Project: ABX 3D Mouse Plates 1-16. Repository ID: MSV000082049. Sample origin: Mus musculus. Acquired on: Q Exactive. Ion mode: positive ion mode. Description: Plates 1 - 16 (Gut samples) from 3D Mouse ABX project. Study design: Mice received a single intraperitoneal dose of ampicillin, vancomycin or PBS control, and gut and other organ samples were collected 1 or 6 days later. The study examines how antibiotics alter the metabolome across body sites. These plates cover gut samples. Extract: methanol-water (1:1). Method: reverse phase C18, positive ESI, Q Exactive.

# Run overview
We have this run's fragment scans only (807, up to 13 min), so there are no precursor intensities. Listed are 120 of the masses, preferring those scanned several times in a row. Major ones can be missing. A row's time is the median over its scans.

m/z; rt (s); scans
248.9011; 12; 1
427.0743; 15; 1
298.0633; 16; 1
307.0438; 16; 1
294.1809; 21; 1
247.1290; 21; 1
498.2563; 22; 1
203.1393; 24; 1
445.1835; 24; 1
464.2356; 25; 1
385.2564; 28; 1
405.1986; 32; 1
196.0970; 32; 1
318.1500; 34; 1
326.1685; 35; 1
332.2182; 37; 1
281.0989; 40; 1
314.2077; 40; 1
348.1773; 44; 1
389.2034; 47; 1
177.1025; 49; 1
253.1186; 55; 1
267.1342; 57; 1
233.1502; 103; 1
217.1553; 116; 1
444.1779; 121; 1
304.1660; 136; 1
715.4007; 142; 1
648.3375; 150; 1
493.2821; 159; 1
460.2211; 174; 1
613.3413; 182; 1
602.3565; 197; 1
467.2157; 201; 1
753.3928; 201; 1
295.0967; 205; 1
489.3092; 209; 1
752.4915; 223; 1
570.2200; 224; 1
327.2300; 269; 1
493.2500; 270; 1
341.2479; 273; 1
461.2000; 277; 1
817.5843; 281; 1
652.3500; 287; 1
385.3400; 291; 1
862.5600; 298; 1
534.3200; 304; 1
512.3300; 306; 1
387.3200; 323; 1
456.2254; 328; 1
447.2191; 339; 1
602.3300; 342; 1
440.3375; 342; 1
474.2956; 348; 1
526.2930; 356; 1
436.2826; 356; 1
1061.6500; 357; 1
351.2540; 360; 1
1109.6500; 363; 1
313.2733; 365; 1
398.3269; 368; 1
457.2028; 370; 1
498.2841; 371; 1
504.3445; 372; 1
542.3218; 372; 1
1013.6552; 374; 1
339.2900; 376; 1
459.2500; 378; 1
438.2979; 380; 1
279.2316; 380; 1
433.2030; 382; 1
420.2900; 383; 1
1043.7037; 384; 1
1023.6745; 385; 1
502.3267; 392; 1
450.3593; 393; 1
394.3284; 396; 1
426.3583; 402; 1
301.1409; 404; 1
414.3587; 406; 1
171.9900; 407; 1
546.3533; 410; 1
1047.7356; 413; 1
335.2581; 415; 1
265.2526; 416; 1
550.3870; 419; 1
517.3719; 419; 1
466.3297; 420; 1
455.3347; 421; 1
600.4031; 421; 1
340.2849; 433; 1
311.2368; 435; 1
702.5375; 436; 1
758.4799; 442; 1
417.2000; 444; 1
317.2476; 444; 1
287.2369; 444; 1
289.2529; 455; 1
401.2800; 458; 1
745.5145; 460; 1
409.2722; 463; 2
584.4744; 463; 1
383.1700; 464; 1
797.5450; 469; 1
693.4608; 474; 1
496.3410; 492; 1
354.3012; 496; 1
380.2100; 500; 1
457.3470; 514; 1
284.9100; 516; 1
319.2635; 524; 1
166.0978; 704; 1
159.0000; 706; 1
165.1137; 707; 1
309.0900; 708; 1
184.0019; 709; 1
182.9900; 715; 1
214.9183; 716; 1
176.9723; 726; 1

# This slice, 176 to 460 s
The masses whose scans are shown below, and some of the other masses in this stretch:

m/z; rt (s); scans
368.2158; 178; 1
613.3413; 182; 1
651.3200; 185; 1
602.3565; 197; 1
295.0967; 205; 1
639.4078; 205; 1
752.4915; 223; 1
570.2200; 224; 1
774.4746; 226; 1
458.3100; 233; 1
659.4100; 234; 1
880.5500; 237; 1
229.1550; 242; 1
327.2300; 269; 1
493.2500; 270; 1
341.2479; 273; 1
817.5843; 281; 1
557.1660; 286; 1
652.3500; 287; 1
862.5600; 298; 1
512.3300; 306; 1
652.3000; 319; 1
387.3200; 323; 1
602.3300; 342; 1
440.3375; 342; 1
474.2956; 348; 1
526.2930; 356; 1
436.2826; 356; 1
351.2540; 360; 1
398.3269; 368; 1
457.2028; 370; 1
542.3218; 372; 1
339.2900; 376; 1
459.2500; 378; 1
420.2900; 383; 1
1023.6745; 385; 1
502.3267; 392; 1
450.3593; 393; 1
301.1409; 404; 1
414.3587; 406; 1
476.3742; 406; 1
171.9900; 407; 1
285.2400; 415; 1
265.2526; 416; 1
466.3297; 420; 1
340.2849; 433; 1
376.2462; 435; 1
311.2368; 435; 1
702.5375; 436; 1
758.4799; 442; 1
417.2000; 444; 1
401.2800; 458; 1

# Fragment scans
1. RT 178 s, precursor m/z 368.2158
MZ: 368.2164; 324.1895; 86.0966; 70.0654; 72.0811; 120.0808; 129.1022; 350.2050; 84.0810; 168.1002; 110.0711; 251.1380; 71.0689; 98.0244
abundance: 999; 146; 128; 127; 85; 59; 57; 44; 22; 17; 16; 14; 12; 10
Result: Ion C16H31N3NaO5+, likely [M+Na]+ of C16H31N3O5; structure open. Confidence 0.91.
Annotated peaks: 368.2164 C16H31N3NaO5+ precursor; 350.2050 C16H29N3NaO4+ (loss of H2O); 324.1895 C14H27N3NaO4+ (loss of C2H4O); 251.1380 C11H20N2NaO3+ (loss of C5H11NO2); 168.1002 C7H15NNaO2+; 129.1022 C6H13N2O+; 120.0808 C8H10N+; 110.0711 C5H8N3+; 98.0244 C4H4NO2+; 86.0966 C5H12N+; 84.0810 C5H10N+; 72.0811 C4H10N+; 70.0654 C4H8N+

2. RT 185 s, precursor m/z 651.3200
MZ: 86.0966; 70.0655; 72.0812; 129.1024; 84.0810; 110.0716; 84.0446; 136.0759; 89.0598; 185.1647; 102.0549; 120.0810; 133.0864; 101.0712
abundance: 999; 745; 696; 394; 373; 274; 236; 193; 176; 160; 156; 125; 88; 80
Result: Small ions: 136.0759 C8H10NO+, 133.0864 C6H13O3+, 129.1024 C6H13N2O+, 120.0810 C8H10N+, 110.0716 C5H8N3+, 102.0549 C4H8NO2+, 101.0712 C4H9N2O+, 89.0598 C4H9O2+, 86.0966 C5H12N+, 84.0810 C5H10N+, 84.0446 C4H6NO+, 72.0812 C4H10N+, 70.0655 C4H8N+. Ranked ion formulas (unconfirmed): C26H47N6O13+, score 0.15. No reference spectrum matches.

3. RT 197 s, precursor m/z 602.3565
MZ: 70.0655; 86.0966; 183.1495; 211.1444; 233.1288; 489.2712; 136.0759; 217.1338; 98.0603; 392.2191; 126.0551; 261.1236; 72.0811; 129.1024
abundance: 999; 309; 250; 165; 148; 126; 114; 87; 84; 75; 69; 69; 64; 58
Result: Ion C31H48N5O7+, likely [M+H]+ of C31H47N5O7; structure open. Confidence 0.87. Class: Polypeptides. This scan alone may not settle the call.
Annotated peaks: 489.2712 C25H37N4O6+ (loss of C6H11NO); 392.2191 C20H30N3O5+; 261.1236 C14H17N2O3+; 233.1288 C13H17N2O2+; 217.1338 C13H17N2O+; 211.1444 C11H19N2O2+; 183.1495 C10H19N2O+; 136.0759 C8H10NO+; 129.1024 C6H13N2O+; 126.0551 C6H8NO2+; 98.0603 C5H8NO+; 86.0966 C5H12N+; 72.0811 C4H10N+; 70.0655 C4H8N+

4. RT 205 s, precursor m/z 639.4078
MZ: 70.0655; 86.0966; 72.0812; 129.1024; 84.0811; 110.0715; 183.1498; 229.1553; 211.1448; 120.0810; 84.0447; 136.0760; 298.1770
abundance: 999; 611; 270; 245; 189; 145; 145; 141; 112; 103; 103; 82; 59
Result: Composition C31H55N6O8+; not identified further. Confidence 0.93. Class: Polypeptides.
Annotated peaks: 298.1770 C14H24N3O4+; 229.1553 C11H21N2O3+; 211.1448 C11H19N2O2+; 183.1498 C10H19N2O+; 136.0760 C8H10NO+; 129.1024 C6H13N2O+; 120.0810 C8H10N+; 110.0715 C5H8N3+; 86.0966 C5H12N+; 84.0811 C5H10N+; 84.0447 C4H6NO+; 72.0812 C4H10N+; 70.0655 C4H8N+

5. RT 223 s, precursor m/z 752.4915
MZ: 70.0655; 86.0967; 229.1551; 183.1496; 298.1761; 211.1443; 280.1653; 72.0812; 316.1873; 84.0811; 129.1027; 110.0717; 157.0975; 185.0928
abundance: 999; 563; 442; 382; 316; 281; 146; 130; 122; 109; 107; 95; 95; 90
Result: Ion C37H66N7O9+, likely [M+H]+ of C37H65N7O9; structure open. Confidence 0.93. Class: Polypeptides.
Annotated peaks: 316.1873 C14H26N3O5+; 298.1761 C14H24N3O4+; 280.1653 C14H22N3O3+; 229.1551 C11H21N2O3+; 211.1443 C11H19N2O2+; 185.0928 C8H13N2O3+; 183.1496 C10H19N2O+; 157.0975 C7H13N2O2+; 129.1027 C6H13N2O+; 110.0717 C5H8N3+; 86.0967 C5H12N+; 84.0811 C5H10N+; 72.0812 C4H10N+; 70.0655 C4H8N+

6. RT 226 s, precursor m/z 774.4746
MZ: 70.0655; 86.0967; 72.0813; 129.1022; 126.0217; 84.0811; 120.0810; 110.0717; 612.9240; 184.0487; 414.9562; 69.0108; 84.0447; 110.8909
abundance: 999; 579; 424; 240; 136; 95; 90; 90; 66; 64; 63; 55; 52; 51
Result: Elutes with scan 5, and the two masses fit one molecule, C37H65N7O9, as [M+H]+ there and [M+Na]+ here. That would make the ion C37H65N7NaO9+.
Annotated peaks: 184.0487 C8H7N3NaO+; 129.1022 C6H13N2O+; 120.0810 C8H10N+; 110.0717 C5H8N3+; 86.0967 C5H12N+; 84.0811 C5H10N+; 84.0447 C4H6NO+; 72.0813 C4H10N+; 70.0655 C4H8N+

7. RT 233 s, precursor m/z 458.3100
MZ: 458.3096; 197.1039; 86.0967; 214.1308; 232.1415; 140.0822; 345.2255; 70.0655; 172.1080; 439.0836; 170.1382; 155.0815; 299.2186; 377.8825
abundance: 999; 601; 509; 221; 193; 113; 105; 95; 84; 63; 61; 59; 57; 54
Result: Ion C20H40N7O5+, likely [M+H]+ of C20H39N7O5; structure open. Confidence 0.82.
Annotated peaks: 458.3096 C20H40N7O5+ precursor; 345.2255 C14H29N6O4+ (loss of C6H11NO); 299.2186 C13H27N6O2+ (loss of C7H13NO3); 232.1415 C8H18N5O3+; 214.1308 C8H16N5O2+; 197.1039 C8H13N4O2+; 172.1080 C7H14N3O2+; 155.0815 C7H11N2O2+; 140.0822 C6H10N3O+; 86.0967 C5H12N+; 70.0655 C4H8N+

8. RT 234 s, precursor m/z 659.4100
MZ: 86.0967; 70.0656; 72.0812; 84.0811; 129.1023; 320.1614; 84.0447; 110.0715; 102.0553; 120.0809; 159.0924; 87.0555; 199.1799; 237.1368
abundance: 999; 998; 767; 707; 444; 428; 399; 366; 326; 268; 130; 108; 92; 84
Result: Tentative composition C34H55N6O7+. This scan alone may not settle the call. Confidence 0.69.
Annotated peaks: 320.1614 C16H22N3O4+; 159.0924 C10H11N2+; 129.1023 C6H13N2O+; 120.0809 C8H10N+; 110.0715 C5H8N3+; 102.0553 C4H8NO2+; 87.0555 C3H7N2O+; 86.0967 C5H12N+; 84.0811 C5H10N+; 84.0447 C4H6NO+; 72.0812 C4H10N+; 70.0656 C4H8N+

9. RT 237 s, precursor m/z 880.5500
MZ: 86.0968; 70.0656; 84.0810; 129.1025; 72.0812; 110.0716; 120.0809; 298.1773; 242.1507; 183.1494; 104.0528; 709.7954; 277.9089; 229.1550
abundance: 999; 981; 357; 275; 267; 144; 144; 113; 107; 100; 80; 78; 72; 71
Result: Ion C42H74N9O11+, likely [M+H]+ of C42H73N9O11; structure open. Confidence 0.87. Class: Polypeptides. This scan alone may not settle the call.
Annotated peaks: 242.1507 C11H20N3O3+; 229.1550 C11H21N2O3+; 183.1494 C10H19N2O+; 129.1025 C6H13N2O+; 120.0809 C8H10N+; 110.0716 C5H8N3+; 86.0968 C5H12N+; 84.0810 C5H10N+; 72.0812 C4H10N+; 70.0656 C4H8N+

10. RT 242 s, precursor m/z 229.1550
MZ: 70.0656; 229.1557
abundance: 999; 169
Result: [M+H]+ of C11H20N2O3; a weak lead is Pro-ile, CCC(C)C(NC(=O)C1CCCN1)C(=O)O or something close to it. Confidence 0.53. Class: Carboxylic acids and derivatives.
Structure candidates for C11H20N2O3 [M+H]+, most likely first: 0.37 Pro-ile, CCC(C)C(NC(=O)C1CCCN1)C(=O)O; 0.63 other
Annotated peaks: 229.1557 C11H21N2O3+ precursor; 70.0656 C4H8N+ (loss of C7H13NO3)

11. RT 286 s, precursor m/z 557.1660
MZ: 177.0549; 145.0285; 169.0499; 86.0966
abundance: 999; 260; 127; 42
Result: Composition C28H29O12+; not identified further. Confidence 0.91. Class: Cinnamic acids and derivatives.
Annotated peaks: 177.0549 C10H9O3+; 169.0499 C8H9O4+; 145.0285 C9H5O2+

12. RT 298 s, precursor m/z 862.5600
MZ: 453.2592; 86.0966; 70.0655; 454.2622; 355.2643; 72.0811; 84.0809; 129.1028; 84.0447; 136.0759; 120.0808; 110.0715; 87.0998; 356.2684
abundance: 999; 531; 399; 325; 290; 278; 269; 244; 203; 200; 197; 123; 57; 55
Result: Small ions: 136.0759 C8H10NO+, 129.1028 C6H13N2O+, 120.0808 C8H10N+, 110.0715 C5H8N3+, 86.0966 C5H12N+, 84.0809 C5H10N+, 84.0447 C4H6NO+, 72.0811 C4H10N+, 70.0655 C4H8N+. No formula scored well. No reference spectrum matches.

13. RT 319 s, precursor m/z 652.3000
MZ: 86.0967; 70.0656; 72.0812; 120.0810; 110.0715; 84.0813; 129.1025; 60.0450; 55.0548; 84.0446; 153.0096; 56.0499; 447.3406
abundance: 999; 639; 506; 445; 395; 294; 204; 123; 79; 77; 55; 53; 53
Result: Small ions: 129.1025 C6H13N2O+, 120.0810 C8H10N+, 110.0715 C5H8N3+, 86.0967 C5H12N+, 84.0813 C5H10N+, 84.0446 C4H6NO+, 72.0812 C4H10N+, 70.0656 C4H8N+, 60.0450 C2H6NO+, 56.0499 C3H6N+, 55.0548 C4H7+. No formula scored well. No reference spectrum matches.

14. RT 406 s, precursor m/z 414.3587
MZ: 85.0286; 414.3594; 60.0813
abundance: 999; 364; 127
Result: Level 3: CAR 17:0 | C24H47NO4 | [M+H]+. Branching and the place of the chain on the backbone are not determined.
Annotated peaks: 414.3594 C24H48NO4+ precursor; 85.0286 C4H5O2+; 60.0813 C3H10N+

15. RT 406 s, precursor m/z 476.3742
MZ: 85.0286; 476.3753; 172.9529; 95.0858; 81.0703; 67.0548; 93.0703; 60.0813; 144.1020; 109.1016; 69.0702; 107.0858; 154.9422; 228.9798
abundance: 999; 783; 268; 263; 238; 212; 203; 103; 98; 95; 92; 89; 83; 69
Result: Composition C29H50NO4+; not identified further. Confidence 1.00. Class: Fatty Acyls.
Annotated peaks: 476.3753 C29H50NO4+ precursor; 144.1020 C7H14NO2+; 109.1016 C8H13+; 107.0858 C8H11+; 95.0858 C7H11+; 93.0703 C7H9+; 85.0286 C4H5O2+; 81.0703 C6H9+; 69.0702 C5H9+; 67.0548 C5H7+; 60.0813 C3H10N+

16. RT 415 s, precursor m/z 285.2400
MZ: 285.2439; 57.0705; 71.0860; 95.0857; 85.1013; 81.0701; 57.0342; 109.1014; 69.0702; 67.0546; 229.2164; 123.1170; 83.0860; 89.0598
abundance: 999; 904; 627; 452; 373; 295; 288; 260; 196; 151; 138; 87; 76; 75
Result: Tentative composition C17H33O3+. Confidence 0.80.
Annotated peaks: 285.2439 C17H33O3+ precursor; 229.2164 C14H29O2+ (loss of C3H4O); 123.1170 C9H15+ (loss of C8H18O3); 109.1014 C8H13+ (loss of C9H20O3); 95.0857 C7H11+ (loss of C10H22O3); 85.1013 C6H13+; 83.0860 C6H11+; 81.0701 C6H9+; 71.0860 C5H11+; 69.0702 C5H9+; 67.0546 C5H7+; 57.0705 C4H9+; 57.0342 C3H5O+

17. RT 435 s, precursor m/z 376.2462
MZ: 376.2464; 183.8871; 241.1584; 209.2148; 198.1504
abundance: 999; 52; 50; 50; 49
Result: Tentative composition C20H35NNaO4+. This scan alone may not settle the call.

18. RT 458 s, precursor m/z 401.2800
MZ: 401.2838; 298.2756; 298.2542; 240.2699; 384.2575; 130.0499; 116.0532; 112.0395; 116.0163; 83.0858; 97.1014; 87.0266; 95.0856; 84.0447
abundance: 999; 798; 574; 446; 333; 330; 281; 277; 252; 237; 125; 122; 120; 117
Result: Ranked ion formulas (unconfirmed): C24H37N2O3+, score 0.65. The first would be C24H36N2O3 as [M+H]+. If C24H37N2O3+: fragments: 298.2542 C21H32N+, 130.0499 C5H8NO3+, 112.0395 C5H6NO2+, 97.1014 C7H13+, 95.0856 C7H11+, 84.0447 C4H6NO+, 83.0858 C6H11+. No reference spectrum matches.

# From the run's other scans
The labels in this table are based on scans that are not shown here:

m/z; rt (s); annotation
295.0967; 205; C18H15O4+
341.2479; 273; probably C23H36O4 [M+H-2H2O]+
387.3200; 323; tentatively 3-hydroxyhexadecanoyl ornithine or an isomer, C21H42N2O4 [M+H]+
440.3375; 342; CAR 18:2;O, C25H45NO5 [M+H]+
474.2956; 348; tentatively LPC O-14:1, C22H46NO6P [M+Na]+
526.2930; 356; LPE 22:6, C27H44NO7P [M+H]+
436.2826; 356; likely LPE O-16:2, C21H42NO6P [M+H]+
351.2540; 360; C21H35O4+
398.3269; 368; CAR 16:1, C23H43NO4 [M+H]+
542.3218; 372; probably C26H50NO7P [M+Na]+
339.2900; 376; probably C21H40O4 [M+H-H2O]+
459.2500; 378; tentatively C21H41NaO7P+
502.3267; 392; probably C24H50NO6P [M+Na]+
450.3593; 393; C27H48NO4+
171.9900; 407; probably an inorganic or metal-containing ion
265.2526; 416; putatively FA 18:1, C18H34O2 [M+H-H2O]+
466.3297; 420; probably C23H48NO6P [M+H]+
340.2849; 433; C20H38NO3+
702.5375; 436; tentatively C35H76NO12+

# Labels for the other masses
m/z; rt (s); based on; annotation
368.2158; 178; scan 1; probably C16H31N3O5 [M+Na]+
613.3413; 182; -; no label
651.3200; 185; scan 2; no label
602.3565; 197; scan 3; probably C31H47N5O7 [M+H]+
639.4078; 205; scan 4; C31H55N6O8+
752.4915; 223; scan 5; probably C37H65N7O9 [M+H]+
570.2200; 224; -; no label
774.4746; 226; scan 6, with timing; probably [M+Na]+ of the molecule that gives 752.4915 (C37H65N7O9)
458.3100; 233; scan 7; probably C20H39N7O5 [M+H]+
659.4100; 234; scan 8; tentatively C34H55N6O7+
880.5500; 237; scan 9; probably C42H73N9O11 [M+H]+
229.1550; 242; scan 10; tentatively Pro-ile or an isomer, C11H20N2O3 [M+H]+
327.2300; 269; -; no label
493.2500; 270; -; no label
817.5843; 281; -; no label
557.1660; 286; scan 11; C28H29O12+
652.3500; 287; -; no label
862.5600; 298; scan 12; no label
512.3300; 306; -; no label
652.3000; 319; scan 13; no label
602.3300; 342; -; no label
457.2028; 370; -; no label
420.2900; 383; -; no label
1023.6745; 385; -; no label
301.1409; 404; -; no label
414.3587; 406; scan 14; CAR 17:0, C24H47NO4 [M+H]+
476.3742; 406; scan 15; C29H50NO4+
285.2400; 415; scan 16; tentatively C17H33O3+
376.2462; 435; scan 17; tentatively C20H35NNaO4+
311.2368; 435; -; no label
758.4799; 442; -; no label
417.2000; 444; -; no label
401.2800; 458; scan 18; no label

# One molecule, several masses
- At 223 s, 2 masses probably come from one molecule, C37H65N7O9: 752.4915 [M+H]+ and 774.4746 [M+Na]+.